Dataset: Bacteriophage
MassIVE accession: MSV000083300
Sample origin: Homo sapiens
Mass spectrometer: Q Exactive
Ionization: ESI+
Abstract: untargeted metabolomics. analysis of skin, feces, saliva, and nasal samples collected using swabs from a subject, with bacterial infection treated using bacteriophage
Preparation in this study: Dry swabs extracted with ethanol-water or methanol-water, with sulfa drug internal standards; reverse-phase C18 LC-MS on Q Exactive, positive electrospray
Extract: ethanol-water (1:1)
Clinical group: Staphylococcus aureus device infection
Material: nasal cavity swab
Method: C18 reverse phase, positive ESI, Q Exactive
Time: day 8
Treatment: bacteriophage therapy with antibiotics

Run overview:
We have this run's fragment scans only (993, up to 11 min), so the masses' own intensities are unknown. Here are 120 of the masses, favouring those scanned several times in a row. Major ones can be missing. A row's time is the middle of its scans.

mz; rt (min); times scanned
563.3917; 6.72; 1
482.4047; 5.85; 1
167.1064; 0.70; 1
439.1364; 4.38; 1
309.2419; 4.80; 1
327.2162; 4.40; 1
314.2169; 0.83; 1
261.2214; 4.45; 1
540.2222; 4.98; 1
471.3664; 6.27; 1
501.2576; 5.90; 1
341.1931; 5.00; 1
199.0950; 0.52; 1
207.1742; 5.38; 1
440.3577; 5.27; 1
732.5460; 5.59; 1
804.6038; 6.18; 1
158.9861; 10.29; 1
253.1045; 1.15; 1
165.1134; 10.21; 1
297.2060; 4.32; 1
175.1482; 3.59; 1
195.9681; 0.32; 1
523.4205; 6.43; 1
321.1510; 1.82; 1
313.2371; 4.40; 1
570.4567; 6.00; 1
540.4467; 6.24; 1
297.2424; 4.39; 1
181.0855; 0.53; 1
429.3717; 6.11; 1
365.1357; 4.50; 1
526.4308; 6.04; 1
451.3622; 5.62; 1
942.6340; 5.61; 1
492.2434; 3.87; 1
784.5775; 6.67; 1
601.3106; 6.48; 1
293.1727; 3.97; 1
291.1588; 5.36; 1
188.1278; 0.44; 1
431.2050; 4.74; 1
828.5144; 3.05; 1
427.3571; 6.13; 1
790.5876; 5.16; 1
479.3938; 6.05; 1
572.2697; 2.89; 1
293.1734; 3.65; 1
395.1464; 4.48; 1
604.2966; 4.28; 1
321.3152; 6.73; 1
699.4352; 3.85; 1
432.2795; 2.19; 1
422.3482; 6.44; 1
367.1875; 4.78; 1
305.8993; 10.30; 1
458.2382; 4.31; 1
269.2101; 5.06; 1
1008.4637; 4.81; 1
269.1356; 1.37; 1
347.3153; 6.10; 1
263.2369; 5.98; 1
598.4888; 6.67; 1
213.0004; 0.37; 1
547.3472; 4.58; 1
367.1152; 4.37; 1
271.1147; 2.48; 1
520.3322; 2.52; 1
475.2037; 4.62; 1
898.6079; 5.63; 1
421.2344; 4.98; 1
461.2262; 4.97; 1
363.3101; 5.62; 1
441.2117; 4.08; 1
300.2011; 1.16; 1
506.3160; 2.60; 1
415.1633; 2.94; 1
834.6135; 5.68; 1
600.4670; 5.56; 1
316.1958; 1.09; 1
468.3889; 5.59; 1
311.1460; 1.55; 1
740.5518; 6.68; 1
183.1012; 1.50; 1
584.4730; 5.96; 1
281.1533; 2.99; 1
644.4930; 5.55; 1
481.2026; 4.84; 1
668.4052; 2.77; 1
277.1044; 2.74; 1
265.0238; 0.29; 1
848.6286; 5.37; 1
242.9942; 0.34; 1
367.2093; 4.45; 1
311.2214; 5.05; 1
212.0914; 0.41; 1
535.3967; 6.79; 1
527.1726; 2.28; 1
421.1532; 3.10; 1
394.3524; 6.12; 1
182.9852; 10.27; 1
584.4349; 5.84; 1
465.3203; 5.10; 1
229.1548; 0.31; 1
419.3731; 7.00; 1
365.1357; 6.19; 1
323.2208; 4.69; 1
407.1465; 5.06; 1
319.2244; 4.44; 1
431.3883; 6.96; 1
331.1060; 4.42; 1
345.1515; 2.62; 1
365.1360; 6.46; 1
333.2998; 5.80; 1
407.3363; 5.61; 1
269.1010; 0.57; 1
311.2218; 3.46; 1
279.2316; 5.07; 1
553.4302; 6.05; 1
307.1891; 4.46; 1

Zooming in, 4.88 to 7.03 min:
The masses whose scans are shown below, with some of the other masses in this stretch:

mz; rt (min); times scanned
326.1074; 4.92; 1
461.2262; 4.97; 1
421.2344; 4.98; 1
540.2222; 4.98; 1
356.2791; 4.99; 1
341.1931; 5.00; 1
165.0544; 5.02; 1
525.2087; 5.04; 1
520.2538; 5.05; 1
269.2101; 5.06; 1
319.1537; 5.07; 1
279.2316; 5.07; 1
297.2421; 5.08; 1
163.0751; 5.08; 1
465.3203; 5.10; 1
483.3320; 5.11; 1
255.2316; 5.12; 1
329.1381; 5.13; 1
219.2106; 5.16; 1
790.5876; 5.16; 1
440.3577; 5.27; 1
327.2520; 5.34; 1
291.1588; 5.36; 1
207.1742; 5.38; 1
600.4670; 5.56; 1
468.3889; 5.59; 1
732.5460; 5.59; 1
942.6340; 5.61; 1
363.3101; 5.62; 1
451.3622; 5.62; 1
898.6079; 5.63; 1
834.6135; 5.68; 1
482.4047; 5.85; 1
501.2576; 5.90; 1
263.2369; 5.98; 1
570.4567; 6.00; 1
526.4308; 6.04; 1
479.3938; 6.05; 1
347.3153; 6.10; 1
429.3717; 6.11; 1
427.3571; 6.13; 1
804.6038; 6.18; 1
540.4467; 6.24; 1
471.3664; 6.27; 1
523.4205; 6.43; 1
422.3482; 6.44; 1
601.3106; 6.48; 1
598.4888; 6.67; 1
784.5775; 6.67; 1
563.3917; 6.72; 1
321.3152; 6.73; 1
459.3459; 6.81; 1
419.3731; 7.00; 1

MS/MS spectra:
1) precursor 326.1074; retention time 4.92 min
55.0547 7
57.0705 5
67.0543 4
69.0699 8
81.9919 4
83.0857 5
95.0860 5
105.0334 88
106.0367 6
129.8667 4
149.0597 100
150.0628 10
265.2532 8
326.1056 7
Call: Ranked ion formulas (unconfirmed): C11H20NO10+ 0.80. Top candidate: [M+H]+ of C11H19NO10. Assuming C11H20NO10+: assigned ions: 149.0597 C9H9O2+, 105.0334 C7H5O+, 95.0860 C7H11+, 83.0857 C6H11+, 81.9919 C3NO2+, 69.0699 C5H9+, 67.0543 C5H7+, 57.0705 C4H9+, 55.0547 C4H7+. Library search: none.

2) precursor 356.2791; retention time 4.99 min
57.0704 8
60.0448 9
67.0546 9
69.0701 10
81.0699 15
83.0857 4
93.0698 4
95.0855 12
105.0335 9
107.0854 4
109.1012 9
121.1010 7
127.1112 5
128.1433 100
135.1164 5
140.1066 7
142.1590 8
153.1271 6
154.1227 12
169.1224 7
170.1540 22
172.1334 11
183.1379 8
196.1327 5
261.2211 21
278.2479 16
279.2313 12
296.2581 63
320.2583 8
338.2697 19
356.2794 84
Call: Composition C20H38NO4+; not identified further. Estimated probability 0.99.
Peak assignments:
m/z 57.0704 C4H9+
m/z 60.0448 C2H6NO+
m/z 67.0546 C5H7+
m/z 69.0701 C5H9+
m/z 81.0699 C6H9+
m/z 83.0857 C6H11+
m/z 93.0698 C7H9+
m/z 95.0855 C7H11+
m/z 105.0335 C7H5O+
m/z 107.0854 C8H11+
m/z 109.1012 C8H13+
m/z 121.1010 C9H13+
m/z 127.1112 C8H15O+
m/z 128.1433 C8H18N+
m/z 135.1164 C10H15+
m/z 140.1066 C8H14NO+
m/z 142.1590 C9H20N+
m/z 153.1271 C10H17O+
m/z 154.1227 C9H16NO+
m/z 169.1224 C10H17O2+ (C10H21NO2 lost)
m/z 170.1540 C10H20NO+ (C10H18O3 lost)
m/z 172.1334 C9H18NO2+ (C11H20O2 lost)
m/z 183.1379 C11H19O2+ (C9H19NO2 lost)
m/z 196.1327 C11H18NO2+ (C9H20O2 lost)
m/z 261.2211 C18H29O+
m/z 278.2479 C18H32NO+ (C2H6O3 lost)
m/z 279.2313 C18H31O2+ (C2H7NO2 lost)
m/z 296.2581 C18H34NO2+ (C2H4O2 lost)
m/z 320.2583 C20H34NO2+ (2 H2O lost)
m/z 338.2697 C20H36NO3+ (H2O lost)
m/z 356.2794 C20H38NO4+ (precursor)

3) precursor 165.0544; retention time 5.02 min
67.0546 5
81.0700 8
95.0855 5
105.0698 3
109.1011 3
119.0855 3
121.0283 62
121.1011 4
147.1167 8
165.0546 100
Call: Composition C9H9O3+; not identified further. Estimated probability 0.97.
Peak assignments:
m/z 67.0546 C5H7+ (C4H2O3 lost)
m/z 81.0700 C6H9+ (C3O3 lost)
m/z 121.0283 C7H5O2+ (C2H4O lost)
m/z 165.0546 C9H9O3+ (precursor)

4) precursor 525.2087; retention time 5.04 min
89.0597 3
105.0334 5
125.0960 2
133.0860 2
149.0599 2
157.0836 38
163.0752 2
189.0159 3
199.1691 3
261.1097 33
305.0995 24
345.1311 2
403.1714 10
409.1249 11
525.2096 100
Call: C27H34NaO9+; most likely C27H34O9 as [M+Na]+. No structure assigned. Estimated probability 0.99. Likely class: Benzene and substituted derivatives.
Peak assignments:
m/z 89.0597 C4H9O2+
m/z 105.0334 C7H5O+
m/z 125.0960 C8H13O+
m/z 133.0860 C6H13O3+
m/z 149.0599 C9H9O2+
m/z 157.0836 C6H14NaO3+
m/z 163.0752 C10H11O2+
m/z 189.0159 C8H6NaO4+
m/z 199.1691 C12H23O2+
m/z 261.1097 C13H18NaO4+
m/z 305.0995 C14H18NaO6+
m/z 345.1311 C17H22NaO6+ (C10H12O3 lost)
m/z 403.1714 C20H28NaO7+ (C7H6O2 lost)
m/z 409.1249 C21H22NaO7+ (C6H12O2 lost)
m/z 525.2096 C27H34NaO9+ (precursor)

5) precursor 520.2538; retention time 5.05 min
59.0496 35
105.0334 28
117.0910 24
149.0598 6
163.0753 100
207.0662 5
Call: Appears at about the same time as scan 4, and together they fit one molecule, C27H34O9, as [M+Na]+ there and [M+NH4]+ here. That would make the ion C27H38NO9+.
Peak assignments:
m/z 59.0496 C3H7O+
m/z 105.0334 C7H5O+
m/z 117.0910 C6H13O2+
m/z 149.0598 C9H9O2+
m/z 163.0753 C10H11O2+

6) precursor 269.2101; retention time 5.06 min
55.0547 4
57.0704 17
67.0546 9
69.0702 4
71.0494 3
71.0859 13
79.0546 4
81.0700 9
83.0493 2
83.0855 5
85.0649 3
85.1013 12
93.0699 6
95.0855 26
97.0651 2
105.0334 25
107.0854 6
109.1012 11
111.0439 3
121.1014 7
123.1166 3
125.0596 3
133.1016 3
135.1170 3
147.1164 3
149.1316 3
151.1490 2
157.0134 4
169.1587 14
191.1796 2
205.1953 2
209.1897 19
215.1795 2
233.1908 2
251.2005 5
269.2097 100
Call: Composition C16H29O3+; not identified further. Estimated probability 0.99.
Peak assignments:
m/z 55.0547 C4H7+
m/z 57.0704 C4H9+
m/z 67.0546 C5H7+
m/z 69.0702 C5H9+
m/z 71.0494 C4H7O+ (C12H22O2 lost)
m/z 71.0859 C5H11+ (C11H18O3 lost)
m/z 79.0546 C6H7+ (C10H22O3 lost)
m/z 81.0700 C6H9+ (C10H20O3 lost)
m/z 83.0493 C5H7O+ (C11H22O2 lost)
m/z 83.0855 C6H11+ (C10H18O3 lost)
m/z 85.0649 C5H9O+ (C11H20O2 lost)
m/z 85.1013 C6H13+ (C10H16O3 lost)
m/z 93.0699 C7H9+ (C9H20O3 lost)
m/z 95.0855 C7H11+ (C9H18O3 lost)
m/z 97.0651 C6H9O+ (C10H20O2 lost)
m/z 105.0334 C7H5O+
m/z 107.0854 C8H11+ (C8H18O3 lost)
m/z 109.1012 C8H13+ (C8H16O3 lost)
m/z 111.0439 C6H7O2+ (C10H22O lost)
m/z 121.1014 C9H13+ (C7H16O3 lost)
m/z 123.1166 C9H15+ (C7H14O3 lost)
m/z 125.0596 C7H9O2+ (C9H20O lost)
m/z 133.1016 C10H13+
m/z 135.1170 C10H15+ (C6H14O3 lost)
m/z 147.1164 C11H15+
m/z 149.1316 C11H17+ (C5H12O3 lost)
m/z 151.1490 C11H19+ (C5H10O3 lost)
m/z 169.1587 C11H21O+ (C5H8O2 lost)
m/z 191.1796 C14H23+ (C2H6O3 lost)
m/z 205.1953 C15H25+ (CH2O2 + H2O lost)
m/z 209.1897 C14H25O+ (C2H4O2 lost)
m/z 215.1795 C16H23+ (3 H2O lost)
m/z 233.1908 C16H25O+ (2 H2O lost)
m/z 251.2005 C16H27O2+ (H2O lost)
m/z 269.2097 C16H29O3+ (precursor)
Structure candidates for C16H30O4 [M+H-H2O]+, most likely first:
CCCCCCCCCCC(=O)CCC(O)CC(=O)O (in silico): 0.11
other: 0.89

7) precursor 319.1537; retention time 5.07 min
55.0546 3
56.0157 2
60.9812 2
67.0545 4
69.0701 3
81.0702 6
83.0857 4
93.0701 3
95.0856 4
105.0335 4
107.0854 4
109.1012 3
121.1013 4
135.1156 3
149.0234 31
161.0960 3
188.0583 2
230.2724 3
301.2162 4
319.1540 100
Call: Composition C18H23O5+; not identified further. Estimated probability 0.92.
Peak assignments:
m/z 55.0546 C4H7+
m/z 67.0545 C5H7+
m/z 69.0701 C5H9+
m/z 81.0702 C6H9+
m/z 83.0857 C6H11+
m/z 93.0701 C7H9+
m/z 95.0856 C7H11+
m/z 105.0335 C7H5O+
m/z 107.0854 C8H11+
m/z 109.1012 C8H13+
m/z 121.1013 C9H13+ (C9H10O5 lost)
m/z 149.0234 C8H5O3+ (C10H18O2 lost)
m/z 161.0960 C11H13O+ (C7H10O4 lost)
m/z 319.1540 C18H23O5+ (precursor)

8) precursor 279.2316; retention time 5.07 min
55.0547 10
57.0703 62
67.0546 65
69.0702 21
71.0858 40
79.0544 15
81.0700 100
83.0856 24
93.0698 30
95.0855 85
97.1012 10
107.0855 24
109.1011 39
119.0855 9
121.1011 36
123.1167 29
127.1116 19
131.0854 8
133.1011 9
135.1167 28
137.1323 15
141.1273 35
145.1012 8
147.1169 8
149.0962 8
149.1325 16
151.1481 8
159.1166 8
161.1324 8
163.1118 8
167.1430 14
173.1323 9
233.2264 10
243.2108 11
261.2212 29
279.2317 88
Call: Composition C18H31O2+; not identified further. Estimated probability 1.00.
Peak assignments:
m/z 55.0547 C4H7+
m/z 57.0703 C4H9+
m/z 67.0546 C5H7+
m/z 69.0702 C5H9+
m/z 71.0858 C5H11+
m/z 79.0544 C6H7+
m/z 81.0700 C6H9+ (C12H22O2 lost)
m/z 83.0856 C6H11+ (C12H20O2 lost)
m/z 93.0698 C7H9+ (C11H22O2 lost)
m/z 95.0855 C7H11+ (C11H20O2 lost)
m/z 97.1012 C7H13+ (C11H18O2 lost)
m/z 107.0855 C8H11+ (C10H20O2 lost)
m/z 109.1011 C8H13+ (C10H18O2 lost)
m/z 119.0855 C9H11+ (C9H20O2 lost)
m/z 121.1011 C9H13+ (C9H18O2 lost)
m/z 123.1167 C9H15+ (C9H16O2 lost)
m/z 127.1116 C8H15O+ (C10H16O lost)
m/z 131.0854 C10H11+
m/z 133.1011 C10H13+ (C8H18O2 lost)
m/z 135.1167 C10H15+ (C8H16O2 lost)
m/z 137.1323 C10H17+ (C8H14O2 lost)
m/z 141.1273 C9H17O+ (C9H14O lost)
m/z 145.1012 C11H13+
m/z 147.1169 C11H15+ (C7H16O2 lost)
m/z 149.0962 C10H13O+ (C8H18O lost)
m/z 149.1325 C11H17+ (C7H14O2 lost)
m/z 151.1481 C11H19+ (C7H12O2 lost)
m/z 161.1324 C12H17+ (C6H14O2 lost)
m/z 163.1118 C11H15O+ (C7H16O lost)
m/z 167.1430 C11H19O+ (C7H12O lost)
m/z 233.2264 C17H29+ (CH2O2 lost)
m/z 243.2108 C18H27+ (2 H2O lost)
m/z 261.2212 C18H29O+ (H2O lost)
m/z 279.2317 C18H31O2+ (precursor)

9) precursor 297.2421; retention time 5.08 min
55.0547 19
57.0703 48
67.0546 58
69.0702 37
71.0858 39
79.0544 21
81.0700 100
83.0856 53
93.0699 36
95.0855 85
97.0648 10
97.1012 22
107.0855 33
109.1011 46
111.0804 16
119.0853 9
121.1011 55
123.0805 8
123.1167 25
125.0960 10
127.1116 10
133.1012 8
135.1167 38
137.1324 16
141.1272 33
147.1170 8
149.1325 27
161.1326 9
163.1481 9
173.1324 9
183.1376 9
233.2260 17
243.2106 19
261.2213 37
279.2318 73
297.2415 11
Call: Tentatively the lipid FA 18:1;O2 (C18H34O4, [M+H-H2O]+). Estimated probability 0.54.
Peak assignments:
m/z 55.0547 C4H7+
m/z 57.0703 C4H9+
m/z 67.0546 C5H7+
m/z 69.0702 C5H9+
m/z 71.0858 C5H11+
m/z 79.0544 C6H7+
m/z 81.0700 C6H9+
m/z 83.0856 C6H11+
m/z 93.0699 C7H9+
m/z 95.0855 C7H11+
m/z 97.0648 C6H9O+
m/z 97.1012 C7H13+
m/z 107.0855 C8H11+ (C10H22O3 lost)
m/z 109.1011 C8H13+ (C10H20O3 lost)
m/z 111.0804 C7H11O+ (C11H22O2 lost)
m/z 119.0853 C9H11+
m/z 121.1011 C9H13+ (C9H20O3 lost)
m/z 123.0805 C8H11O+ (C10H22O2 lost)
m/z 123.1167 C9H15+ (C9H18O3 lost)
m/z 125.0960 C8H13O+ (C10H20O2 lost)
m/z 127.1116 C8H15O+ (C10H18O2 lost)
m/z 133.1012 C10H13+
m/z 135.1167 C10H15+ (C8H18O3 lost)
m/z 137.1324 C10H17+ (C8H16O3 lost)
m/z 141.1272 C9H17O+ (C9H16O2 lost)
m/z 147.1170 C11H15+
m/z 149.1325 C11H17+ (C7H16O3 lost)
m/z 161.1326 C12H17+
m/z 163.1481 C12H19+ (C6H14O3 lost)
m/z 183.1376 C11H19O2+ (C7H14O lost)
m/z 233.2260 C17H29+ (CH2O2 + H2O lost)
m/z 243.2106 C18H27+ (3 H2O lost)
m/z 261.2213 C18H29O+ (2 H2O lost)
m/z 279.2318 C18H31O2+ (H2O lost)
m/z 297.2415 C18H33O3+ (precursor)

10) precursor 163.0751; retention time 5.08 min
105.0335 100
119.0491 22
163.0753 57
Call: Composition C10H11O2+; not identified further. Estimated probability 1.00.
Peak assignments:
m/z 105.0335 C7H5O+ (C3H6O lost)
m/z 119.0491 C8H7O+ (C2H4O lost)
m/z 163.0753 C10H11O2+ (precursor)

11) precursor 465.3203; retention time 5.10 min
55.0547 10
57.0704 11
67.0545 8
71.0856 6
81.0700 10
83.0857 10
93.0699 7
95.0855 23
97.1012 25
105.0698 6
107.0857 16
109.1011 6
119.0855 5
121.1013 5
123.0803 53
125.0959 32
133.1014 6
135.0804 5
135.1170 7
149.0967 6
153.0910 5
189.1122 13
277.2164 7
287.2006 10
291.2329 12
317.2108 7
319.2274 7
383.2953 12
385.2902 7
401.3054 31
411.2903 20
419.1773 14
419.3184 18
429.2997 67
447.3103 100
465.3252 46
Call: Composition C27H45O6+; not identified further. Estimated probability 0.97.
Peak assignments:
m/z 55.0547 C4H7+
m/z 57.0704 C4H9+
m/z 67.0545 C5H7+
m/z 71.0856 C5H11+
m/z 81.0700 C6H9+
m/z 83.0857 C6H11+
m/z 93.0699 C7H9+
m/z 95.0855 C7H11+
m/z 97.1012 C7H13+
m/z 105.0698 C8H9+
m/z 107.0857 C8H11+
m/z 109.1011 C8H13+
m/z 119.0855 C9H11+
m/z 121.1013 C9H13+
m/z 123.0803 C8H11O+
m/z 125.0959 C8H13O+
m/z 133.1014 C10H13+
m/z 135.0804 C9H11O+
m/z 135.1170 C10H15+
m/z 149.0967 C10H13O+
m/z 153.0910 C9H13O2+
m/z 189.1122 C9H17O4+
m/z 277.2164 C18H29O2+ (C9H16O4 lost)
m/z 287.2006 C19H27O2+ (C8H18O4 lost)
m/z 291.2329 C19H31O2+ (C8H14O4 lost)
m/z 317.2108 C20H29O3+ (C7H16O3 lost)
m/z 319.2274 C20H31O3+ (C7H14O3 lost)
m/z 383.2953 C26H39O2+
m/z 401.3054 C26H41O3+ (CH2O2 + H2O lost)
m/z 411.2903 C27H39O3+ (3 H2O lost)
m/z 429.2997 C27H41O4+ (2 H2O lost)
m/z 447.3103 C27H43O5+ (H2O lost)
m/z 465.3252 C27H45O6+ (precursor)

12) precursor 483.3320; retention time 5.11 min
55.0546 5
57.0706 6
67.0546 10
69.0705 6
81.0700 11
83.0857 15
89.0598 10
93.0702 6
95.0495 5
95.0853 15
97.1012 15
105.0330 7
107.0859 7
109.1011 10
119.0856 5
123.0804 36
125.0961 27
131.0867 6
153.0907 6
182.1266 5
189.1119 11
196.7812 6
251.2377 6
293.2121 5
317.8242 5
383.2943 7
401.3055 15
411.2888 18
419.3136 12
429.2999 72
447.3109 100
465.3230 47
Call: Composition C27H47O7+; not identified further. Another ion of the same compound would help confirm this. Estimated probability 0.92.
Peak assignments:
m/z 55.0546 C4H7+
m/z 57.0706 C4H9+
m/z 67.0546 C5H7+
m/z 69.0705 C5H9+
m/z 81.0700 C6H9+
m/z 83.0857 C6H11+
m/z 93.0702 C7H9+
m/z 95.0495 C6H7O+
m/z 95.0853 C7H11+
m/z 97.1012 C7H13+
m/z 105.0330 C7H5O+
m/z 107.0859 C8H11+
m/z 109.1011 C8H13+
m/z 119.0856 C9H11+
m/z 123.0804 C8H11O+
m/z 125.0961 C8H13O+
m/z 153.0907 C9H13O2+
m/z 189.1119 C9H17O4+
m/z 251.2377 C17H31O+
m/z 293.2121 C18H29O3+ (C9H18O4 lost)
m/z 383.2943 C26H39O2+
m/z 401.3055 C26H41O3+
m/z 411.2888 C27H39O3+
m/z 419.3136 C26H43O4+ (CH2O2 + H2O lost)
m/z 429.2999 C27H41O4+ (3 H2O lost)
m/z 447.3109 C27H43O5+ (2 H2O lost)
m/z 465.3230 C27H45O6+ (H2O lost)

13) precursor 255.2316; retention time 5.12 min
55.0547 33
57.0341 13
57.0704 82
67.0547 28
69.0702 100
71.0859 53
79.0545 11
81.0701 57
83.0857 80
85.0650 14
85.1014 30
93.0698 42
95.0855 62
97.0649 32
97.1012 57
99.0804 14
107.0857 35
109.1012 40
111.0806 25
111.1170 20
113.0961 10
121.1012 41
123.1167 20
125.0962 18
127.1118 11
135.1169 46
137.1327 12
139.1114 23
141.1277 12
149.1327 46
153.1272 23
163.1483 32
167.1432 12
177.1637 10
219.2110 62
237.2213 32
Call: Composition C16H31O2+; not identified further. Estimated probability 1.00.
Peak assignments:
m/z 55.0547 C4H7+
m/z 57.0341 C3H5O+ (C13H26O lost)
m/z 57.0704 C4H9+ (C12H22O2 lost)
m/z 67.0547 C5H7+ (C11H24O2 lost)
m/z 69.0702 C5H9+ (C11H22O2 lost)
m/z 71.0859 C5H11+ (C11H20O2 lost)
m/z 79.0545 C6H7+
m/z 81.0701 C6H9+ (C10H22O2 lost)
m/z 83.0857 C6H11+ (C10H20O2 lost)
m/z 85.0650 C5H9O+ (C11H22O lost)
m/z 85.1014 C6H13+ (C10H18O2 lost)
m/z 93.0698 C7H9+
m/z 95.0855 C7H11+ (C9H20O2 lost)
m/z 97.0649 C6H9O+ (C10H22O lost)
m/z 97.1012 C7H13+ (C9H18O2 lost)
m/z 99.0804 C6H11O+ (C10H20O lost)
m/z 107.0857 C8H11+
m/z 109.1012 C8H13+ (C8H18O2 lost)
m/z 111.0806 C7H11O+ (C9H20O lost)
m/z 111.1170 C8H15+ (C8H16O2 lost)
m/z 113.0961 C7H13O+ (C9H18O lost)
m/z 121.1012 C9H13+
m/z 123.1167 C9H15+ (C7H16O2 lost)
m/z 125.0962 C8H13O+ (C8H18O lost)
m/z 127.1118 C8H15O+ (C8H16O lost)
m/z 135.1169 C10H15+
m/z 137.1327 C10H17+ (C6H14O2 lost)
m/z 139.1114 C9H15O+ (C7H16O lost)
m/z 141.1277 C9H17O+ (C7H14O lost)
m/z 153.1272 C10H17O+ (C6H14O lost)
m/z 167.1432 C11H19O+ (C5H12O lost)
m/z 177.1637 C13H21+
m/z 219.2110 C16H27+ (2 H2O lost)
m/z 237.2213 C16H29O+ (H2O lost)

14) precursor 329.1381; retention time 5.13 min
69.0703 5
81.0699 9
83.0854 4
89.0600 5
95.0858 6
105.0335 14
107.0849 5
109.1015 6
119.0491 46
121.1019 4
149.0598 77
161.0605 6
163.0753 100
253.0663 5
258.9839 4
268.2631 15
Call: Composition C19H21O5+; not identified further. Estimated probability 1.00. Likely class: Benzene and substituted derivatives.
Peak assignments:
m/z 69.0703 C5H9+
m/z 81.0699 C6H9+
m/z 83.0854 C6H11+
m/z 95.0858 C7H11+
m/z 105.0335 C7H5O+
m/z 107.0849 C8H11+
m/z 109.1015 C8H13+
m/z 119.0491 C8H7O+
m/z 121.1019 C9H13+
m/z 149.0598 C9H9O2+ (C10H12O3 lost)
m/z 161.0605 C10H9O2+ (C9H12O3 lost)
m/z 163.0753 C10H11O2+ (C9H10O3 lost)

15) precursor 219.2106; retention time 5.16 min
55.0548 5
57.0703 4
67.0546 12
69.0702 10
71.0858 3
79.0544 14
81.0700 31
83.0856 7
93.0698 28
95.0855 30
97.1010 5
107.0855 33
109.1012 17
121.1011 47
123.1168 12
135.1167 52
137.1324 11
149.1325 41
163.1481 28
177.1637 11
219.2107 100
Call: Composition C16H27+; not identified further. Estimated probability 1.00.
Peak assignments:
m/z 55.0548 C4H7+ (C12H20 lost)
m/z 57.0703 C4H9+ (C12H18 lost)
m/z 67.0546 C5H7+ (C11H20 lost)
m/z 69.0702 C5H9+ (C11H18 lost)
m/z 71.0858 C5H11+ (C11H16 lost)
m/z 79.0544 C6H7+ (C10H20 lost)
m/z 81.0700 C6H9+ (C10H18 lost)
m/z 83.0856 C6H11+ (C10H16 lost)
m/z 93.0698 C7H9+ (C9H18 lost)
m/z 95.0855 C7H11+ (C9H16 lost)
m/z 97.1010 C7H13+ (C9H14 lost)
m/z 107.0855 C8H11+ (C8H16 lost)
m/z 109.1012 C8H13+ (C8H14 lost)
m/z 121.1011 C9H13+ (C7H14 lost)
m/z 123.1168 C9H15+ (C7H12 lost)
m/z 135.1167 C10H15+ (C6H12 lost)
m/z 137.1324 C10H17+ (C6H10 lost)
m/z 149.1325 C11H17+ (C5H10 lost)
m/z 163.1481 C12H19+ (C4H8 lost)
m/z 177.1637 C13H21+ (C3H6 lost)
m/z 219.2107 C16H27+ (precursor)

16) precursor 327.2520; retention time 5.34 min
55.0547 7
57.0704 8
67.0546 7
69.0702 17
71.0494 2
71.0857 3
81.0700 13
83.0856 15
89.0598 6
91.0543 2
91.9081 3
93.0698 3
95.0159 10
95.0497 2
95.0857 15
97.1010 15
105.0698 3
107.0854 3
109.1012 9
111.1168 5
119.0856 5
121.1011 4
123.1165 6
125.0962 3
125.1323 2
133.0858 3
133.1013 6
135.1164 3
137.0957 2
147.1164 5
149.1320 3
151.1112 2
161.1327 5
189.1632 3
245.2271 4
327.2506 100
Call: Level 3: C19H34O4 | [M+H]+ | Nephromopsic acid or isomer | CCCCCCCCCCCCCC1OC(=O)C(C)C1C(=O)O Could also be Neodihydroprotolichesterinic acid.
Peak assignments:
m/z 55.0547 C4H7+
m/z 57.0704 C4H9+
m/z 67.0546 C5H7+
m/z 69.0702 C5H9+
m/z 71.0857 C5H11+
m/z 81.0700 C6H9+
m/z 83.0856 C6H11+
m/z 91.0543 C7H7+
m/z 93.0698 C7H9+
m/z 95.0497 C6H7O+
m/z 95.0857 C7H11+
m/z 97.1010 C7H13+
m/z 105.0698 C8H9+
m/z 107.0854 C8H11+
m/z 109.1012 C8H13+
m/z 111.1168 C8H15+
m/z 119.0856 C9H11+
m/z 121.1011 C9H13+
m/z 123.1165 C9H15+
m/z 133.1013 C10H13+
m/z 135.1164 C10H15+ (C9H20O4 lost)
m/z 137.0957 C9H13O+ (C10H22O3 lost)
m/z 147.1164 C11H15+
m/z 149.1320 C11H17+ (C8H18O4 lost)
m/z 151.1112 C10H15O+ (C9H20O3 lost)
m/z 161.1327 C12H17+
m/z 245.2271 C18H29+
m/z 327.2506 C19H35O4+ (precursor)

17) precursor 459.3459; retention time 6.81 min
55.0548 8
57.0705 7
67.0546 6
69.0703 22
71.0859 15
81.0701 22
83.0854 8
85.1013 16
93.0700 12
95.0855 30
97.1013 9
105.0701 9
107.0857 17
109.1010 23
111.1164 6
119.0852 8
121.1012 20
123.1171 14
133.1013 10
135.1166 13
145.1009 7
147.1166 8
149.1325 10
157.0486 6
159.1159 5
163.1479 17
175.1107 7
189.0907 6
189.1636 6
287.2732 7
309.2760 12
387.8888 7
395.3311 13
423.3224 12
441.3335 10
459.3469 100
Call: Composition C29H47O4+; not identified further. Estimated probability 1.00.
Peak assignments:
m/z 55.0548 C4H7+
m/z 57.0705 C4H9+
m/z 67.0546 C5H7+
m/z 69.0703 C5H9+
m/z 71.0859 C5H11+
m/z 81.0701 C6H9+
m/z 83.0854 C6H11+
m/z 85.1013 C6H13+
m/z 93.0700 C7H9+
m/z 95.0855 C7H11+
m/z 97.1013 C7H13+
m/z 105.0701 C8H9+
m/z 107.0857 C8H11+
m/z 109.1010 C8H13+
m/z 111.1164 C8H15+
m/z 119.0852 C9H11+
m/z 121.1012 C9H13+
m/z 123.1171 C9H15+
m/z 133.1013 C10H13+
m/z 135.1166 C10H15+
m/z 145.1009 C11H13+
m/z 147.1166 C11H15+
m/z 149.1325 C11H17+
m/z 157.0486 C7H9O4+
m/z 159.1159 C12H15+
m/z 163.1479 C12H19+
m/z 189.0907 C12H13O2+
m/z 189.1636 C14H21+
m/z 287.2732 C21H35+ (C8H12O4 lost)
m/z 395.3311 C28H43O+ (CH2O2 + H2O lost)
m/z 459.3469 C29H47O4+ (precursor)

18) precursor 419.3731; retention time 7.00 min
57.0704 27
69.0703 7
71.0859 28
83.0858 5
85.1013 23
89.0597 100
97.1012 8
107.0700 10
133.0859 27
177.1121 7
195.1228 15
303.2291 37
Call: C24H51O5+; most likely C24H50O5 as [M+H]+. No structure assigned. Estimated probability 0.96. Likely class: Organooxygen compounds.
Peak assignments:
m/z 57.0704 C4H9+
m/z 69.0703 C5H9+
m/z 71.0859 C5H11+
m/z 83.0858 C6H11+
m/z 85.1013 C6H13+
m/z 97.1012 C7H13+
m/z 107.0700 C4H11O3+
m/z 195.1228 C8H19O5+
Structure candidates for C24H50O5 [M+H]+, most likely first:
2-[2-[2-(2-hexadecoxyethoxy)ethoxy]ethoxy]ethanol, CCCCCCCCCCCCCCCCOCCOCCOCCOCCO: 0.49
other: 0.51

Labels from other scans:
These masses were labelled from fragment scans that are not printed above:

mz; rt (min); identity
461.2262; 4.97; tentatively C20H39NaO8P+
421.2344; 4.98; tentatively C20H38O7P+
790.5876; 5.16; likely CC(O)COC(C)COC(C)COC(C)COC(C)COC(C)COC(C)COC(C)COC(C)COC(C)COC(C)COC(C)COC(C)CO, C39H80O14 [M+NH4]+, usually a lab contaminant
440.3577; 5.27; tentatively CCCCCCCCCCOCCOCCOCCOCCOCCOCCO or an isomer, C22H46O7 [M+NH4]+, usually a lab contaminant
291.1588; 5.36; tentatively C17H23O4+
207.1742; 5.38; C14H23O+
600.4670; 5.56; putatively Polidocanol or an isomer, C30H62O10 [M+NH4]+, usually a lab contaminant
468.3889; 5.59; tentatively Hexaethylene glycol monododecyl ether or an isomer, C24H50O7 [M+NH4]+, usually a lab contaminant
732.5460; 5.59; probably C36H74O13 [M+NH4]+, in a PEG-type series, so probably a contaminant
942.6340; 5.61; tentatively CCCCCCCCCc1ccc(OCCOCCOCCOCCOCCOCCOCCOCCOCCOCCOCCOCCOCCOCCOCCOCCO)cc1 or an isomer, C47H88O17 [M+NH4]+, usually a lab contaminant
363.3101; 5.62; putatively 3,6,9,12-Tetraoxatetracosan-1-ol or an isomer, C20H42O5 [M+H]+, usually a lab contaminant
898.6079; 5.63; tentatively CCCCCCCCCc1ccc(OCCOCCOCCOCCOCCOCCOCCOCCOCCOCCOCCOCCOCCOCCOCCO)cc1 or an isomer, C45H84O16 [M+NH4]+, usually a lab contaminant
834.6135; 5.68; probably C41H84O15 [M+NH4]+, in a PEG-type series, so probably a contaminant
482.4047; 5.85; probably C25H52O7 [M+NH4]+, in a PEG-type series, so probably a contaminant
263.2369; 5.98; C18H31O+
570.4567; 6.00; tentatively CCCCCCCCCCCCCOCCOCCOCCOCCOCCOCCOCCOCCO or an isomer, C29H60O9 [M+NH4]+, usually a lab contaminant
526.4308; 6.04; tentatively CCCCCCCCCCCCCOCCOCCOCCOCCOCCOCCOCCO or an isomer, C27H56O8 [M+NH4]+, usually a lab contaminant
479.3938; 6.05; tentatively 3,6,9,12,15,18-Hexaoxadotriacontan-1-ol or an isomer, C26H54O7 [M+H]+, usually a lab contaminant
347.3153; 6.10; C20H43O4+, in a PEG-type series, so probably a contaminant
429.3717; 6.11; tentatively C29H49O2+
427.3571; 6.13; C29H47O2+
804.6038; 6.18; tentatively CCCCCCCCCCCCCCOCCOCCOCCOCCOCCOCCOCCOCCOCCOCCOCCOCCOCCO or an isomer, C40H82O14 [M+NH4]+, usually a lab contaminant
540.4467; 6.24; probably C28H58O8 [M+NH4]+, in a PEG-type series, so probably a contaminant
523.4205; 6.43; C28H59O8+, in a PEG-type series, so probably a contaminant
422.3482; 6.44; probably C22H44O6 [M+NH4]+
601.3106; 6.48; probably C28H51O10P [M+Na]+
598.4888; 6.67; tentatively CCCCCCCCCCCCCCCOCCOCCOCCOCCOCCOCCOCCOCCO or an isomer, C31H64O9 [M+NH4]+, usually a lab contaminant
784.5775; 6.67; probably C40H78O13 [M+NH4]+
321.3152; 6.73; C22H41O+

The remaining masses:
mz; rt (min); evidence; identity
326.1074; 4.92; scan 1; unassigned
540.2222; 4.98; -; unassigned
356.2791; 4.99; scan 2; C20H38NO4+
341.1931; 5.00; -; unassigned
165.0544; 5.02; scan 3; C9H9O3+
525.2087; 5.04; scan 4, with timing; probably [M+Na]+ of the molecule that gives 520.2538 (C27H34O9)
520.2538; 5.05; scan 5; probably C27H34O9 [M+NH4]+
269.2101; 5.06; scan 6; C16H29O3+
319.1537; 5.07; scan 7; C18H23O5+
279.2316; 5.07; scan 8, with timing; probably [M+H-2H2O]+ of the molecule that gives 297.2421 (tentatively FA 18:1;O2)
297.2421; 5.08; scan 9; tentatively FA 18:1;O2, C18H34O4 [M+H-H2O]+
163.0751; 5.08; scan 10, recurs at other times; C10H11O2+ (perhaps background, or a peak's tail)
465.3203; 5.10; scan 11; C27H45O6+
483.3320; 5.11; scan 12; probably C27H47O7+
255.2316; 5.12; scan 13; C16H31O2+
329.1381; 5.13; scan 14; C19H21O5+
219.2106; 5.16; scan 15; C16H27+
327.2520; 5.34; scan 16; tentatively Nephromopsic acid or an isomer, C19H34O4 [M+H]+
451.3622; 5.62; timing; probably [M+H]+ of the molecule that gives 468.3889 (tentatively Hexaethylene glycol monododecyl ether or an isomer), usually a lab contaminant
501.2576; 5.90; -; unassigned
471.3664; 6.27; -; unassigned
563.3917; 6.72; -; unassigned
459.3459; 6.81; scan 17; C29H47O4+
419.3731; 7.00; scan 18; probably C24H50O5 [M+H]+

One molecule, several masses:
- At 5.05 min, 2 masses probably come from one molecule, C27H34O9: 520.2538 [M+NH4]+ and 525.2087 [M+Na]+.
- At 5.08 min, 2 masses probably come from one molecule, tentatively FA 18:1;O2 (C18H34O4): 297.2421 [M+H-H2O]+ and 279.2316 [M+H-2H2O]+.
- At 5.59 min, 2 masses probably come from one molecule, tentatively Hexaethylene glycol monododecyl ether or an isomer (C24H50O7), usually a lab contaminant: 468.3889 [M+NH4]+ and 451.3622 [M+H]+.